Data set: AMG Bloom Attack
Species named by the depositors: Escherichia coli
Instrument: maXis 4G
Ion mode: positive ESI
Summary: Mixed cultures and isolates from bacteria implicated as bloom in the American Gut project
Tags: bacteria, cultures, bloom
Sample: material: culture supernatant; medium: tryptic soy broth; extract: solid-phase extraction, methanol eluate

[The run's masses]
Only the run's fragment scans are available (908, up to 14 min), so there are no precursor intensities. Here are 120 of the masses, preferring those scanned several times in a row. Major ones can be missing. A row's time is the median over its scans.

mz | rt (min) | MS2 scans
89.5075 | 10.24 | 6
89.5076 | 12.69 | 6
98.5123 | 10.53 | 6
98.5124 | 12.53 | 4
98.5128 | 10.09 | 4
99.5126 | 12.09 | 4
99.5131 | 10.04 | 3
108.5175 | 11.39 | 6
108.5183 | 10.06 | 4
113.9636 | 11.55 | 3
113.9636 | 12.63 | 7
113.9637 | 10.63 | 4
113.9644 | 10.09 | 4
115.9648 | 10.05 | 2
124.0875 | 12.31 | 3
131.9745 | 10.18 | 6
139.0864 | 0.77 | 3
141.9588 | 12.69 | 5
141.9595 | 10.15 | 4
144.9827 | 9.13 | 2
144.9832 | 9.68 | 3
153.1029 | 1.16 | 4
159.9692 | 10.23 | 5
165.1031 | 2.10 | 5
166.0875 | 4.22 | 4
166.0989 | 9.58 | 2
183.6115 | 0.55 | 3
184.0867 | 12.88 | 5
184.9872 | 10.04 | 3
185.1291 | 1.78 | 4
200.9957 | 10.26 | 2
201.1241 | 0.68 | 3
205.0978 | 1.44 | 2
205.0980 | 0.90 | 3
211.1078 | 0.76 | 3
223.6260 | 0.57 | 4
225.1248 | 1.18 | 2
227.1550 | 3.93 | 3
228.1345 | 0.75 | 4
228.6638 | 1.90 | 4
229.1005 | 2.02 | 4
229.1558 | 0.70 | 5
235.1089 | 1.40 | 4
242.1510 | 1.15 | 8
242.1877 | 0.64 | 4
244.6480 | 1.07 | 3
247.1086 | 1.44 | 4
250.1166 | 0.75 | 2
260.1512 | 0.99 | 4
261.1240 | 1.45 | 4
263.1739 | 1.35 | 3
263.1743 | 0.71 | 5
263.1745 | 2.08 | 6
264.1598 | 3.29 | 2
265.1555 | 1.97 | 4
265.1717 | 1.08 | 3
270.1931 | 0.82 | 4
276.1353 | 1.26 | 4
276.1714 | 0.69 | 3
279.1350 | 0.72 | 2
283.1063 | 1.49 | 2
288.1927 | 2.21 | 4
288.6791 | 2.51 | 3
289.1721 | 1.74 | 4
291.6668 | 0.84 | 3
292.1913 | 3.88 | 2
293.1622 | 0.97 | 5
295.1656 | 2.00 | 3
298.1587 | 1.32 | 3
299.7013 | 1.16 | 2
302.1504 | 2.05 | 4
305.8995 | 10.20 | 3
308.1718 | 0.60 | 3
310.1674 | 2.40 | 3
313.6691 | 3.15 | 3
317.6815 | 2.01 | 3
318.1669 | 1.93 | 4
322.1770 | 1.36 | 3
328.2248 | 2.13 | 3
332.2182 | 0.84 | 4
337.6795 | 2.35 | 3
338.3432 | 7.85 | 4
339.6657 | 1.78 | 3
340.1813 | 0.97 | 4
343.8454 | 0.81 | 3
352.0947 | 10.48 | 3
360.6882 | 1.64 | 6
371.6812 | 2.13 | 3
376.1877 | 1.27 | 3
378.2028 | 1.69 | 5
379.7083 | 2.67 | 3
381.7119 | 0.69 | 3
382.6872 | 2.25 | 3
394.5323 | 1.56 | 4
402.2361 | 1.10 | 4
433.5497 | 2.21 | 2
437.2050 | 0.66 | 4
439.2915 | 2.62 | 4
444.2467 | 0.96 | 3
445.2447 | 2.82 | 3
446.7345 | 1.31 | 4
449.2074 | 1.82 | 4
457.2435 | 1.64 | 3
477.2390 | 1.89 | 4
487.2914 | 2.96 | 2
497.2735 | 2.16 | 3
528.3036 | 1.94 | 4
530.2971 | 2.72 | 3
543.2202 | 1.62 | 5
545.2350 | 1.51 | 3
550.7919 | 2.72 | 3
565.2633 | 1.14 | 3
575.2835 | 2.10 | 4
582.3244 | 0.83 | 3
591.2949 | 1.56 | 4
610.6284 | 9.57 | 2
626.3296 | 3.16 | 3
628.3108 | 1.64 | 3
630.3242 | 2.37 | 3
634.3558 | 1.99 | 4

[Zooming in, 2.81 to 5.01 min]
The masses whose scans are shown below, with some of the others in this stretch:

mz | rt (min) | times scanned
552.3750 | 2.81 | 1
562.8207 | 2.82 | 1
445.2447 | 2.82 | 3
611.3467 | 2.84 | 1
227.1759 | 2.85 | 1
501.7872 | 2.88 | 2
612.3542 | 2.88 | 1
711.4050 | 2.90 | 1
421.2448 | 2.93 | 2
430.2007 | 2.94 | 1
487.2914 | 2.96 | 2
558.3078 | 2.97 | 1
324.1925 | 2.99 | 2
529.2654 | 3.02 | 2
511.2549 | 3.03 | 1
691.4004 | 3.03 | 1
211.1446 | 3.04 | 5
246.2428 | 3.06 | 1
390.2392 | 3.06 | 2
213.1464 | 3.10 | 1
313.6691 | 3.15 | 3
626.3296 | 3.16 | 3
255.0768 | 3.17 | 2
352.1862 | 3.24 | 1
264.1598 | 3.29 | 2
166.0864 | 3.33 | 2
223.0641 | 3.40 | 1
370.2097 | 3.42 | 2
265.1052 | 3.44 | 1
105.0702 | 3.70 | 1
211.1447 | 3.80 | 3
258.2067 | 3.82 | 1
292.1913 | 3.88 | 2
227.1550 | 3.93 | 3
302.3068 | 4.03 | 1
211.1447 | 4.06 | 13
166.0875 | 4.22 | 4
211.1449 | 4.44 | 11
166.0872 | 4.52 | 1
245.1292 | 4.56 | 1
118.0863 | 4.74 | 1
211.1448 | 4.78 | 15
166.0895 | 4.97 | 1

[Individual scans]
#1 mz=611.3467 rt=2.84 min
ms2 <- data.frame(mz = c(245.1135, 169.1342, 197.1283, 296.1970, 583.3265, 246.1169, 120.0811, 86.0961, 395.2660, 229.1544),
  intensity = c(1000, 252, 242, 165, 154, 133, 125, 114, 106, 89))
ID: Low-mass fragments fit 120.0811 C8H10N+, 86.0961 C5H12N+.

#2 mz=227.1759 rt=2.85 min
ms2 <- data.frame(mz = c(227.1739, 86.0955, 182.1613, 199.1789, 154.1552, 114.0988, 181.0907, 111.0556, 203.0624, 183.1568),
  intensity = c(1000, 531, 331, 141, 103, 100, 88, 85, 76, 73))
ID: The ion is C12H23N2O2+. A better scan would help confirm this.

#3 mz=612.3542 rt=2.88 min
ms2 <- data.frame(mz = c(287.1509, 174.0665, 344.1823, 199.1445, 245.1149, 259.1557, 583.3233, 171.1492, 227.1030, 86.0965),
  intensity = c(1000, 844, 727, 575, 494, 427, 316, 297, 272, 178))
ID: Low-mass fragments fit 86.0965 C5H12N+.

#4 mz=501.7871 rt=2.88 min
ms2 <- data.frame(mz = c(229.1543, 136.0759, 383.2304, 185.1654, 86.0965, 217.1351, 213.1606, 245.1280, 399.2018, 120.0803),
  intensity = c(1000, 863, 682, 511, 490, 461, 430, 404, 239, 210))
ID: Low-mass fragments fit 86.0965 C5H12N+.

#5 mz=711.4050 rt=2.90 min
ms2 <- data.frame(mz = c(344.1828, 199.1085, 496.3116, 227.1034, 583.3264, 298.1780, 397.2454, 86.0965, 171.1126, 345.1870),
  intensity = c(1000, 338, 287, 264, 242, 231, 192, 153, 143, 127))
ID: Low-mass fragments fit 86.0965 C5H12N+.

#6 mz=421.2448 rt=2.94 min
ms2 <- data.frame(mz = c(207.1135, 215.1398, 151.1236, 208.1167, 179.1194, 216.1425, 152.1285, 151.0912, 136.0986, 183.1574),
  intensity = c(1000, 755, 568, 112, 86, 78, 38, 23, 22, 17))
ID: Ion C21H33N4O5+, likely [M+H]+ of C21H32N4O5; structure open. Class: Carboxylic acids and derivatives.
Peak formulas, by exact mass:
151.1236 = C9H15N2+
179.1194 = C10H15N2O+
207.1135 = C11H15N2O2+
215.1398 = C10H19N2O3+

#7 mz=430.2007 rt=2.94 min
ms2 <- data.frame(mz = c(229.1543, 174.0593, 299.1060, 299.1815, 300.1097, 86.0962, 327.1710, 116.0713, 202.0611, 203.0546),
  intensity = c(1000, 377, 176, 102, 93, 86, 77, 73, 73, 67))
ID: Ion C19H32N3O6S+, likely [M+H]+ of C19H31N3O6S; structure open. Class: Carboxylic acids and derivatives. A better scan would help confirm this.
Peak formulas, by exact mass:
86.0962 = C5H12N+
116.0713 = C5H10NO2+
174.0593 = C7H12NO2S+
202.0611 = C10H8N3O2+
229.1543 = C11H21N2O3+
299.1060 = C13H19N2O4S+
299.1815 = C15H27N2O2S+

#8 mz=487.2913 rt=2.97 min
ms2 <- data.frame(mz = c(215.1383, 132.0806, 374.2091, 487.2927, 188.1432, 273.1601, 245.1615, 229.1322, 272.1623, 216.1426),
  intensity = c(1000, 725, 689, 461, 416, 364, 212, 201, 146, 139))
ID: Ion formula probably C26H39N4O5+.
Peak formulas, by exact mass:
132.0806 = C9H10N+
188.1432 = C13H18N+
215.1383 = C10H19N2O3+
229.1322 = C14H17N2O+
245.1615 = C10H21N4O3+
273.1601 = C16H21N2O2+
487.2927 = precursor

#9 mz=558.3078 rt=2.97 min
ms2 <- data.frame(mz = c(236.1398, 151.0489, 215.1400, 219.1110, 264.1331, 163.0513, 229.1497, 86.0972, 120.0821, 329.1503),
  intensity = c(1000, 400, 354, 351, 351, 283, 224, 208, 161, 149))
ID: Low-mass fragments fit 86.0972 C5H12N+.

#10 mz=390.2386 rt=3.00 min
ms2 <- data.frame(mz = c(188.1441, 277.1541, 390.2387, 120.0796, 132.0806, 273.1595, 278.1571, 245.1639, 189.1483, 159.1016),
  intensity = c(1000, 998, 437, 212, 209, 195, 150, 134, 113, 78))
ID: Ion formula probably C21H32N3O4+.
Peak formulas, by exact mass:
120.0796 = C8H10N+
132.0806 = C9H10N+
159.1016 = C8H15O3+
188.1441 = C13H18N+
245.1639 = C15H21N2O+
273.1595 = C16H21N2O2+
277.1541 = C15H21N2O3+
390.2387 = precursor

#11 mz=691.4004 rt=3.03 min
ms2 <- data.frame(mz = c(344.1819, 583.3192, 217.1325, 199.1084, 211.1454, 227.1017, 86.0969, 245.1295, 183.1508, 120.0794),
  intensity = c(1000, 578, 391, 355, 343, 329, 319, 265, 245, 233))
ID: Low-mass fragments fit 86.0969 C5H12N+.

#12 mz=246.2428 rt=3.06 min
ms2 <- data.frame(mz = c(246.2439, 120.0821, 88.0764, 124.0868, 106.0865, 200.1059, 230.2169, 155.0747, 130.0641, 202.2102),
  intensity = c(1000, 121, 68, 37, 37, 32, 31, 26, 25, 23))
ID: Ion formula probably C14H32NO2+.

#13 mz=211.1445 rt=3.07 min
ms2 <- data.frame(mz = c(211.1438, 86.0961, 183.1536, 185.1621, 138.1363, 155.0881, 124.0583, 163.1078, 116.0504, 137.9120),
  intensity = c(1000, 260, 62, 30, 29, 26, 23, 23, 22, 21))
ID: Ion C11H19N2O2+, likely [M+H]+ of C11H18N2O2; structure open.
Peak formulas, by exact mass:
86.0961 = C5H12N+
116.0504 = C8H6N+
211.1438 = precursor

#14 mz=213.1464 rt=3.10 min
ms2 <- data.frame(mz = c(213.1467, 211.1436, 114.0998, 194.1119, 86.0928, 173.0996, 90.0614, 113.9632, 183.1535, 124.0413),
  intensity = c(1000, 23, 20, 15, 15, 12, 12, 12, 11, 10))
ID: The ion is C10H22NaO3+. This ion alone may not settle the call.

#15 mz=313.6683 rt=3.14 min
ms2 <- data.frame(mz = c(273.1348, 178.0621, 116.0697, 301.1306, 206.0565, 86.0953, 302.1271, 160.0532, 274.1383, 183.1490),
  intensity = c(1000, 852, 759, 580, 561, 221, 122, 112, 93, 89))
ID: Low-mass fragments fit 86.0953 C5H12N+.

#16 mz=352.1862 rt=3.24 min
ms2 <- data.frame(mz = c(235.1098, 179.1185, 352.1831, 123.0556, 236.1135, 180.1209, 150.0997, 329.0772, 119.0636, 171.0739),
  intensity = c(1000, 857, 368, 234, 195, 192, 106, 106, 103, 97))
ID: No annotation.

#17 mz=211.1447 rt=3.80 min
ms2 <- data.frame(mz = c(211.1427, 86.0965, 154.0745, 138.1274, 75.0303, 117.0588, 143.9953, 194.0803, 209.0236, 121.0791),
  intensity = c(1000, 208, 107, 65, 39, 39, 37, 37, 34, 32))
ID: Ion formula probably C11H19N2O2+.
Peak formulas, by exact mass:
86.0965 = C5H12N+
138.1274 = C9H16N+ (C2H3NO2 lost)
211.1427 = precursor

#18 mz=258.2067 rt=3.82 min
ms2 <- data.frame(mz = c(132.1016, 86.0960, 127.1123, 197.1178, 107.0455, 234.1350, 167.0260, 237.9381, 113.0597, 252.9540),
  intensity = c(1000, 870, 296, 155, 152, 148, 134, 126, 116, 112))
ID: Ion C14H28NO3+, likely [M+H]+ of C14H27NO3; structure open. Class: Carboxylic acids and derivatives. A better scan would help confirm this.
Peak formulas, by exact mass:
86.0960 = C5H12N+
113.0597 = C6H9O2+
127.1123 = C8H15O+
132.1016 = C6H14NO2+

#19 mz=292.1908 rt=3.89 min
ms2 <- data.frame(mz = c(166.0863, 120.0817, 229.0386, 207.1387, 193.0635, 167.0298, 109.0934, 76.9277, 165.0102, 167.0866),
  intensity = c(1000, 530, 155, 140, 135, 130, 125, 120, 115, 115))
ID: Tentatively Phe-C8:0, CCCCCCCC(=O)NC(Cc1ccccc1)C(=O)O (C17H25NO3, [M+H]+). Class: Carboxylic acids and derivatives.
Chance of each structure for C17H25NO3 [M+H]+:
Phe-C8:0, CCCCCCCC(=O)NC(Cc1ccccc1)C(=O)O, p=56%
CC(C)CCCCC(=O)NC(Cc1ccccc1)C(=O)O (in silico), p=3%
something else, p=41%
Peak formulas, by exact mass:
120.0817 = C8H10N+
166.0863 = C9H12NO2+
207.1387 = C13H19O2+ (C4H7NO lost)

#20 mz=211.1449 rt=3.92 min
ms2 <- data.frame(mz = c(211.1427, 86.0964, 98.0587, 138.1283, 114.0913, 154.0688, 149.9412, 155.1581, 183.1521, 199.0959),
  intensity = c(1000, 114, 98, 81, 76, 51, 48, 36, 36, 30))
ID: Tentatively Cyclo(proline-leucine), CC(C)CC1NC(=O)C2CCCN2C1=O or a related isomer (C11H18N2O2, [M+H]+).

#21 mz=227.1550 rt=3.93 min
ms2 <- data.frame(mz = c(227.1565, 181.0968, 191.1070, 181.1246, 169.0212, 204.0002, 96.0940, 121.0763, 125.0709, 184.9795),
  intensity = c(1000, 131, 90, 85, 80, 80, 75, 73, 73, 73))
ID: The ion is C15H19N2+. A better scan would help confirm this.

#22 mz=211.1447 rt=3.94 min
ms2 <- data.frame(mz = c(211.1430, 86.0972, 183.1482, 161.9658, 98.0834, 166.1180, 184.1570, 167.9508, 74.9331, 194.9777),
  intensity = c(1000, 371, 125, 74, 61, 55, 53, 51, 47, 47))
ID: Ion formula probably C11H19N2O2+. Class: Carboxylic acids and derivatives.
Chance of each structure for C11H18N2O2 [M+H]+:
Cyclo(proline-leucine), CC(C)CC1NC(=O)C2CCCN2C1=O, p=16%
something else, p=84%
Peak formulas, by exact mass:
86.0972 = C5H12N+
183.1482 = C10H19N2O+ (CO lost)
211.1430 = precursor

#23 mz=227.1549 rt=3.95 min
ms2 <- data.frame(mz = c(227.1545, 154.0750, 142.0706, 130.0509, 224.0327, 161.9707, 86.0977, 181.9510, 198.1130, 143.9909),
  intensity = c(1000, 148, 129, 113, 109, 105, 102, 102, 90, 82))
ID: Ion formula probably C15H19N2+. A better scan would help confirm this.

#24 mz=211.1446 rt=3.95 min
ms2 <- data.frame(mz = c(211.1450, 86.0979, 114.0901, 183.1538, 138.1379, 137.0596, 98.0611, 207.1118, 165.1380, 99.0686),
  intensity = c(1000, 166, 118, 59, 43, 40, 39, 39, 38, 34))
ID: Ion formula probably C11H19N2O2+. Class: Carboxylic acids and derivatives.
Chance of each structure for C11H18N2O2 [M+H]+:
Cyclo(proline-leucine), CC(C)CC1NC(=O)C2CCCN2C1=O, p=11%
CCCCC1NC(=O)C2CCCN2C1=O, p=6%
something else, p=83%
Peak formulas, by exact mass:
86.0979 = C5H12N+
98.0611 = C5H8NO+
114.0901 = C6H12NO+ (C5H7NO lost)
137.0596 = C8H9O2+ (C3H10N2 lost)
165.1380 = C10H17N2+ (CH2O2 lost)
211.1450 = precursor

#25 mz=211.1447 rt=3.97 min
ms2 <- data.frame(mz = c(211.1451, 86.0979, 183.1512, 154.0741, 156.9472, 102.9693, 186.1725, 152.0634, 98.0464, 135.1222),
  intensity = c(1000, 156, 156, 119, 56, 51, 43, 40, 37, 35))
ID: Ion C11H19N2O2+, likely [M+H]+ of C11H18N2O2; structure open. Class: Carboxylic acids and derivatives.
Chance of each structure for C11H18N2O2 [M+H]+:
Cyclo(proline-leucine), CC(C)CC1NC(=O)C2CCCN2C1=O, p=43%
something else, p=57%
Peak formulas, by exact mass:
86.0979 = C5H12N+
183.1512 = C10H19N2O+ (CO lost)
211.1451 = precursor

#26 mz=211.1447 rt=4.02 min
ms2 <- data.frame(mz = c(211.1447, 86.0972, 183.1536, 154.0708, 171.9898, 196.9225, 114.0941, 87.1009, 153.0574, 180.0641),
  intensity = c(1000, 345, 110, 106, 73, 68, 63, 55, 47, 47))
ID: Tentatively Cyclo(proline-leucine), CC(C)CC1NC(=O)C2CCCN2C1=O or a related isomer (C11H18N2O2, [M+H]+).

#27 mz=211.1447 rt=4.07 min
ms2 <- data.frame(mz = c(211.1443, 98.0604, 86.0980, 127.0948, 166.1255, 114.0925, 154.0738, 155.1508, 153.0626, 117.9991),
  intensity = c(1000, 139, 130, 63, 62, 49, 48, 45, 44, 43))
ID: Tentatively Cyclo(proline-leucine), CC(C)CC1NC(=O)C2CCCN2C1=O or a related isomer (C11H18N2O2, [M+H]+).

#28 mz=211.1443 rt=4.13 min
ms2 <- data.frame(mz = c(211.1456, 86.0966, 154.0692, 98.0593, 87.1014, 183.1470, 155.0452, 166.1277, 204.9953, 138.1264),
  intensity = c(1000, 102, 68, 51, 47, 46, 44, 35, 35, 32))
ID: Ion C11H19N2O2+, likely [M+H]+ of C11H18N2O2; structure open.

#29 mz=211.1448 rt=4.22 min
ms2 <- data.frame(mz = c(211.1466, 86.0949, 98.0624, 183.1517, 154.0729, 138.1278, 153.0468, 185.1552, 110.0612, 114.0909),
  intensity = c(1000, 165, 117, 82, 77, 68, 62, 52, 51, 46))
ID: Tentatively Cyclo(proline-leucine), CC(C)CC1NC(=O)C2CCCN2C1=O or a related isomer (C11H18N2O2, [M+H]+).

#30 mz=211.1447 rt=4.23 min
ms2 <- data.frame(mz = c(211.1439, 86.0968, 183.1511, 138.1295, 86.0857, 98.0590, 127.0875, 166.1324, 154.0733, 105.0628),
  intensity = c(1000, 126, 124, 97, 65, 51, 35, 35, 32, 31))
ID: Tentatively Cyclo(proline-leucine), CC(C)CC1NC(=O)C2CCCN2C1=O or a related isomer (C11H18N2O2, [M+H]+). Class: Carboxylic acids and derivatives.
Chance of each structure for C11H18N2O2 [M+H]+:
Cyclo(proline-leucine), CC(C)CC1NC(=O)C2CCCN2C1=O, p=43%
CCCCC1NC(=O)C2CCCN2C1=O, p=6%
3-(2-methylpropyl)-1-prop-2-enylpiperazine-2,5-dione, C=CCN1CC(=O)NC(CC(C)C)C1=O, p=3%
something else, p=48%
Peak formulas, by exact mass:
86.0968 = C5H12N+
98.0590 = C5H8NO+
127.0875 = C6H11N2O+ (C5H8O lost)
138.1295 = C9H16N+ (C2H3NO2 lost)
183.1511 = C10H19N2O+ (CO lost)
211.1439 = precursor

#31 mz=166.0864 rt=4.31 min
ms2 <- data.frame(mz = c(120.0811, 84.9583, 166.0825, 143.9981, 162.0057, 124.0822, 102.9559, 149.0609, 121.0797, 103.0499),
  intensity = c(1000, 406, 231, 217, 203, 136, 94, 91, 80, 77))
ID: [M+H]+ of C9H11NO2, probably Phenylalanine, NC(Cc1ccccc1)C(=O)O. A better scan would help confirm this.
Chance of each structure for C9H11NO2 [M+H]+:
Phenylalanine, NC(Cc1ccccc1)C(=O)O, p=79%
something else, p=21%
Peak formulas, by exact mass:
120.0811 = C8H10N+ phenylalanine immonium
149.0609 = C9H9O2+ (NH3 lost)

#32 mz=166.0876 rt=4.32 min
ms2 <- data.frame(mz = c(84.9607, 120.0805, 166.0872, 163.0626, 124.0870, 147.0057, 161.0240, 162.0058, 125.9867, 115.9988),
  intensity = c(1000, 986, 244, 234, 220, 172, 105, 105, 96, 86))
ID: Ion formula probably C9H12NO2+. A better scan would help confirm this.

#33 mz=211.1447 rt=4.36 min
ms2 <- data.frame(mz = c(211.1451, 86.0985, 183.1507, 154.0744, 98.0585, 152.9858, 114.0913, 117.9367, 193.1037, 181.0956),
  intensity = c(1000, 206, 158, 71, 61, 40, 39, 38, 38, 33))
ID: Ion C11H19N2O2+, likely [M+H]+ of C11H18N2O2; structure open.

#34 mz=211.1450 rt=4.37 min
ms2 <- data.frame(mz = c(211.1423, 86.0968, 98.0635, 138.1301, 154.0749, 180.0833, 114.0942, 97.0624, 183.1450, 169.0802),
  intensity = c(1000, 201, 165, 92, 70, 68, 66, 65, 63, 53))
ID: Tentatively Cyclo(proline-leucine), CC(C)CC1NC(=O)C2CCCN2C1=O or a related isomer (C11H18N2O2, [M+H]+).

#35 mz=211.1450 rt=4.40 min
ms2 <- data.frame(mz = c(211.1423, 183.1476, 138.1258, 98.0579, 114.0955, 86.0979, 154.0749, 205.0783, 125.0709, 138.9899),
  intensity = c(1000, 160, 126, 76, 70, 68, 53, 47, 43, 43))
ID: Tentatively Cyclo(proline-leucine), CC(C)CC1NC(=O)C2CCCN2C1=O or a related isomer (C11H18N2O2, [M+H]+).

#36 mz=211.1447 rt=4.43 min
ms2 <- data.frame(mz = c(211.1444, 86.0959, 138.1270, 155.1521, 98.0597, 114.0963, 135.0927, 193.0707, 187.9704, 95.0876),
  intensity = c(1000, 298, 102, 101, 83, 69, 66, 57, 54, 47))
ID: Tentatively Cyclo(proline-leucine), CC(C)CC1NC(=O)C2CCCN2C1=O or a related isomer (C11H18N2O2, [M+H]+). Class: Carboxylic acids and derivatives.
Chance of each structure for C11H18N2O2 [M+H]+:
Cyclo(proline-leucine), CC(C)CC1NC(=O)C2CCCN2C1=O, p=43%
CCCCC1NC(=O)C2CCCN2C1=O, p=7%
something else, p=50%
Peak formulas, by exact mass:
86.0959 = C5H12N+
98.0597 = C5H8NO+
135.0927 = C8H11N2+ (C3H8O2 lost)
138.1270 = C9H16N+ (C2H3NO2 lost)
211.1444 = precursor

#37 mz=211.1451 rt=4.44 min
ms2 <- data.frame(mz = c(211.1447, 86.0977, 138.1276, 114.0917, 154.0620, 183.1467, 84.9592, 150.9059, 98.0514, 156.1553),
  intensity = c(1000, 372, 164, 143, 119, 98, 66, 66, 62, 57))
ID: Ion formula probably C11H19N2O2+.

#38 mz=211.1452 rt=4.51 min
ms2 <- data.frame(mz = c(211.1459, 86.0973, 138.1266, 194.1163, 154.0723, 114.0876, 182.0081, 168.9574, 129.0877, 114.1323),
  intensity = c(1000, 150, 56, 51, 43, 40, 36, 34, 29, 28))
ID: Ion formula probably C11H19N2O2+.
Chance of each structure for C11H18N2O2 [M+H]+:
CCCCC1NC(=O)C2CCCN2C1=O, p=17%
Cyclo(proline-leucine), CC(C)CC1NC(=O)C2CCCN2C1=O, p=10%
something else, p=73%
Peak formulas, by exact mass:
86.0973 = C5H12N+
138.1266 = C9H16N+ (C2H3NO2 lost)
194.1163 = C11H16NO2+ (NH3 lost)
211.1459 = precursor

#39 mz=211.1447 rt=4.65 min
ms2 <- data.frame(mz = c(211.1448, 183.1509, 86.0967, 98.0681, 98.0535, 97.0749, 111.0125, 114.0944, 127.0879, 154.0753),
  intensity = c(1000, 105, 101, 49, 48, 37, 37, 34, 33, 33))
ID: Ion formula probably C11H19N2O2+. Class: Carboxylic acids and derivatives.
Chance of each structure for C11H18N2O2 [M+H]+:
Cyclo(proline-leucine), CC(C)CC1NC(=O)C2CCCN2C1=O, p=22%
CCCCC1NC(=O)C2CCCN2C1=O, p=3%
something else, p=75%
Peak formulas, by exact mass:
86.0967 = C5H12N+
97.0749 = C5H9N2+
127.0879 = C6H11N2O+ (C5H8O lost)
183.1509 = C10H19N2O+ (CO lost)
211.1448 = precursor

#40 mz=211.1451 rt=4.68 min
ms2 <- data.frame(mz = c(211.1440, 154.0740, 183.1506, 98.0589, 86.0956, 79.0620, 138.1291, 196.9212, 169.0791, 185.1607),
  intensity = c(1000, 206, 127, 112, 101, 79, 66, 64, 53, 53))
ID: Ion C11H19N2O2+, likely [M+H]+ of C11H18N2O2; structure open. Class: Carboxylic acids and derivatives.
Chance of each structure for C11H18N2O2 [M+H]+:
Cyclo(proline-leucine), CC(C)CC1NC(=O)C2CCCN2C1=O, p=43%
CCCCC1NC(=O)C2CCCN2C1=O, p=3%
something else, p=54%
Peak formulas, by exact mass:
86.0956 = C5H12N+
98.0589 = C5H8NO+
138.1291 = C9H16N+ (C2H3NO2 lost)
183.1506 = C10H19N2O+ (CO lost)
211.1440 = precursor

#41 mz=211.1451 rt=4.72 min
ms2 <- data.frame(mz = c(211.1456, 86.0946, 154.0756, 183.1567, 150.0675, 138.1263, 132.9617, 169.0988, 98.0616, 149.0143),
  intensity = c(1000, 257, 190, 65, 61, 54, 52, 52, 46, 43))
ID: The ion is C11H19N2O2+. A better scan would help confirm this.

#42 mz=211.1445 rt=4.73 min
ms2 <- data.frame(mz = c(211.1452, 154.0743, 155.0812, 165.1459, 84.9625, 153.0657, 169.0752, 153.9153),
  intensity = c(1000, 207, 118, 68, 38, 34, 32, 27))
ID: Ion C11H19N2O2+, likely [M+H]+ of C11H18N2O2; structure open.
Chance of each structure for C11H18N2O2 [M+H]+:
2,4-diethoxy-5,6-dimethylpyridin-3-amine, CCOc1nc(C)c(C)c(OCC)c1N, p=11%
something else, p=89%
Peak formulas, by exact mass:
153.0657 = C7H9N2O2+ (C4H10 lost)
155.0812 = C7H11N2O2+ (C4H8 lost)
211.1452 = precursor

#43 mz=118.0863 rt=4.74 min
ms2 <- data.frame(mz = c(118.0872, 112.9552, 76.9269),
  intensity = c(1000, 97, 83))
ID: Ion formula probably C5H12NO2+.

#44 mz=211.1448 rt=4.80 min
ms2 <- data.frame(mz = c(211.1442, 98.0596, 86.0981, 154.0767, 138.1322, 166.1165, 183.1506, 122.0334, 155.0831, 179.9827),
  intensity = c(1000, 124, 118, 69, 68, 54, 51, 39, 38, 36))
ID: Tentatively Cyclo(proline-leucine), CC(C)CC1NC(=O)C2CCCN2C1=O or a related isomer (C11H18N2O2, [M+H]+).

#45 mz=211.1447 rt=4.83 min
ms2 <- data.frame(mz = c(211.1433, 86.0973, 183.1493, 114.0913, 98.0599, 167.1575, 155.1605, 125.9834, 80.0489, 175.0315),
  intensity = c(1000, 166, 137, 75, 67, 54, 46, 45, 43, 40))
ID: Tentatively Cyclo(proline-leucine), CC(C)CC1NC(=O)C2CCCN2C1=O or a related isomer (C11H18N2O2, [M+H]+). Class: Carboxylic acids and derivatives.
Chance of each structure for C11H18N2O2 [M+H]+:
Cyclo(proline-leucine), CC(C)CC1NC(=O)C2CCCN2C1=O, p=43%
CCCCC1NC(=O)C2CCCN2C1=O, p=9%
something else, p=48%
Peak formulas, by exact mass:
80.0489 = C5H6N+
86.0973 = C5H12N+
98.0599 = C5H8NO+
114.0913 = C6H12NO+ (C5H7NO lost)
183.1493 = C10H19N2O+ (CO lost)
211.1433 = precursor

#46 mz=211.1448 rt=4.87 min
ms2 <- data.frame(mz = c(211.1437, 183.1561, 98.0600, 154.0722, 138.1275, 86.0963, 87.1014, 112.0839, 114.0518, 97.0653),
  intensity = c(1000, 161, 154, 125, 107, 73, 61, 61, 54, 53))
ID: The ion is C11H19N2O2+. Class: Carboxylic acids and derivatives. A better scan would help confirm this.
Peak formulas, by exact mass:
86.0963 = C5H12N+
97.0653 = C6H9O+
98.0600 = C5H8NO+
138.1275 = C9H16N+ (C2H3NO2 lost)
211.1437 = precursor

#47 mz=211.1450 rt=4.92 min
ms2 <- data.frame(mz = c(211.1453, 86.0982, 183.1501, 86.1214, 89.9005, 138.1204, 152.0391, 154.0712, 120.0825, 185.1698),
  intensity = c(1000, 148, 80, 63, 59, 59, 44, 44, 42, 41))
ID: The ion is C11H19N2O2+. A better scan would help confirm this.

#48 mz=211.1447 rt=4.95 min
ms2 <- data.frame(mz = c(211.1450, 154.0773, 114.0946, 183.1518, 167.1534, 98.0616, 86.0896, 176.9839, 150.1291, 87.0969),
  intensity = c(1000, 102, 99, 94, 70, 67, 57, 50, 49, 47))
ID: Ion formula probably C11H19N2O2+.

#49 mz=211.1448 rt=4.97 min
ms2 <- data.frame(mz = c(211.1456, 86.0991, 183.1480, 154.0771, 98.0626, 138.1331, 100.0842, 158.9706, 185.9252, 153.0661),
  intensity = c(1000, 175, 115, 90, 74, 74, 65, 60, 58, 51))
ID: Ion C11H19N2O2+, likely [M+H]+ of C11H18N2O2; structure open.

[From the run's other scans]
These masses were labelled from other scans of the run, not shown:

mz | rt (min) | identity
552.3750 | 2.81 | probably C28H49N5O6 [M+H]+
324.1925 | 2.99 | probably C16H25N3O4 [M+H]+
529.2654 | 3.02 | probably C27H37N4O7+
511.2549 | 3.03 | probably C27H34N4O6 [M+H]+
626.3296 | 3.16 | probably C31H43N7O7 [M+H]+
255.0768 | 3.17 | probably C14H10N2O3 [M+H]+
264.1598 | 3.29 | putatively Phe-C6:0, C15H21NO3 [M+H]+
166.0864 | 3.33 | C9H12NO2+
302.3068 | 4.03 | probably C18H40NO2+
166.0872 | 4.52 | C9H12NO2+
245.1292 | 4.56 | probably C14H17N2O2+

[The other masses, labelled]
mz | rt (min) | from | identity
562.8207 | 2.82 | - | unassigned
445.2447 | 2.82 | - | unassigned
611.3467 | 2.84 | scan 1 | unassigned
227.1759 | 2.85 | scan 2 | probably C12H23N2O2+
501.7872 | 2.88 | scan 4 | unassigned
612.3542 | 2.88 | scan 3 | unassigned
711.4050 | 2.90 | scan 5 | unassigned
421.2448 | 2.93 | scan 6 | probably C21H32N4O5 [M+H]+
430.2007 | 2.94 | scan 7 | probably C19H31N3O6S [M+H]+
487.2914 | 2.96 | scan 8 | tentatively C26H39N4O5+
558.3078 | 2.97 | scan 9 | unassigned
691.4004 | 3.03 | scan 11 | unassigned
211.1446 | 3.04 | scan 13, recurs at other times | probably C11H18N2O2 [M+H]+ (perhaps background, or a peak's tail)
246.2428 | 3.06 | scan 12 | tentatively C14H32NO2+
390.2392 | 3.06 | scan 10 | tentatively C21H32N3O4+
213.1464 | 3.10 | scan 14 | probably C10H22NaO3+
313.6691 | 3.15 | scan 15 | unassigned
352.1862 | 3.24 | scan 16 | unassigned
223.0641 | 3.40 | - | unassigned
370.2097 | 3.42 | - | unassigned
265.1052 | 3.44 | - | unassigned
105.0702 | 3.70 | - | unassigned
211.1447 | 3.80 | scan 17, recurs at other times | tentatively C11H19N2O2+ (perhaps background, or a peak's tail)
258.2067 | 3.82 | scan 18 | probably C14H27NO3 [M+H]+
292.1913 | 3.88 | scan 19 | tentatively Phe-C8:0, C17H25NO3 [M+H]+
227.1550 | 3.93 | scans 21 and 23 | probably C15H19N2+
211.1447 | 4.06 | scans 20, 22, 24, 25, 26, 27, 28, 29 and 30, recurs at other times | tentatively Cyclo(proline-leucine) or an isomer, C11H18N2O2 [M+H]+ (perhaps background, or a peak's tail)
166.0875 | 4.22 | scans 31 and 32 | likely Phenylalanine, C9H11NO2 [M+H]+
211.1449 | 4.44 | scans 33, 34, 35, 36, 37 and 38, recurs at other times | tentatively Cyclo(proline-leucine) or an isomer, C11H18N2O2 [M+H]+ (perhaps background, or a peak's tail)
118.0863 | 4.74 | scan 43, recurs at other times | tentatively C5H12NO2+ (perhaps background, or a peak's tail)
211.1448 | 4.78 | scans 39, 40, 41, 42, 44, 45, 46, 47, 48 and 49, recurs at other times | tentatively Cyclo(proline-leucine) or an isomer, C11H18N2O2 [M+H]+ (perhaps background, or a peak's tail)
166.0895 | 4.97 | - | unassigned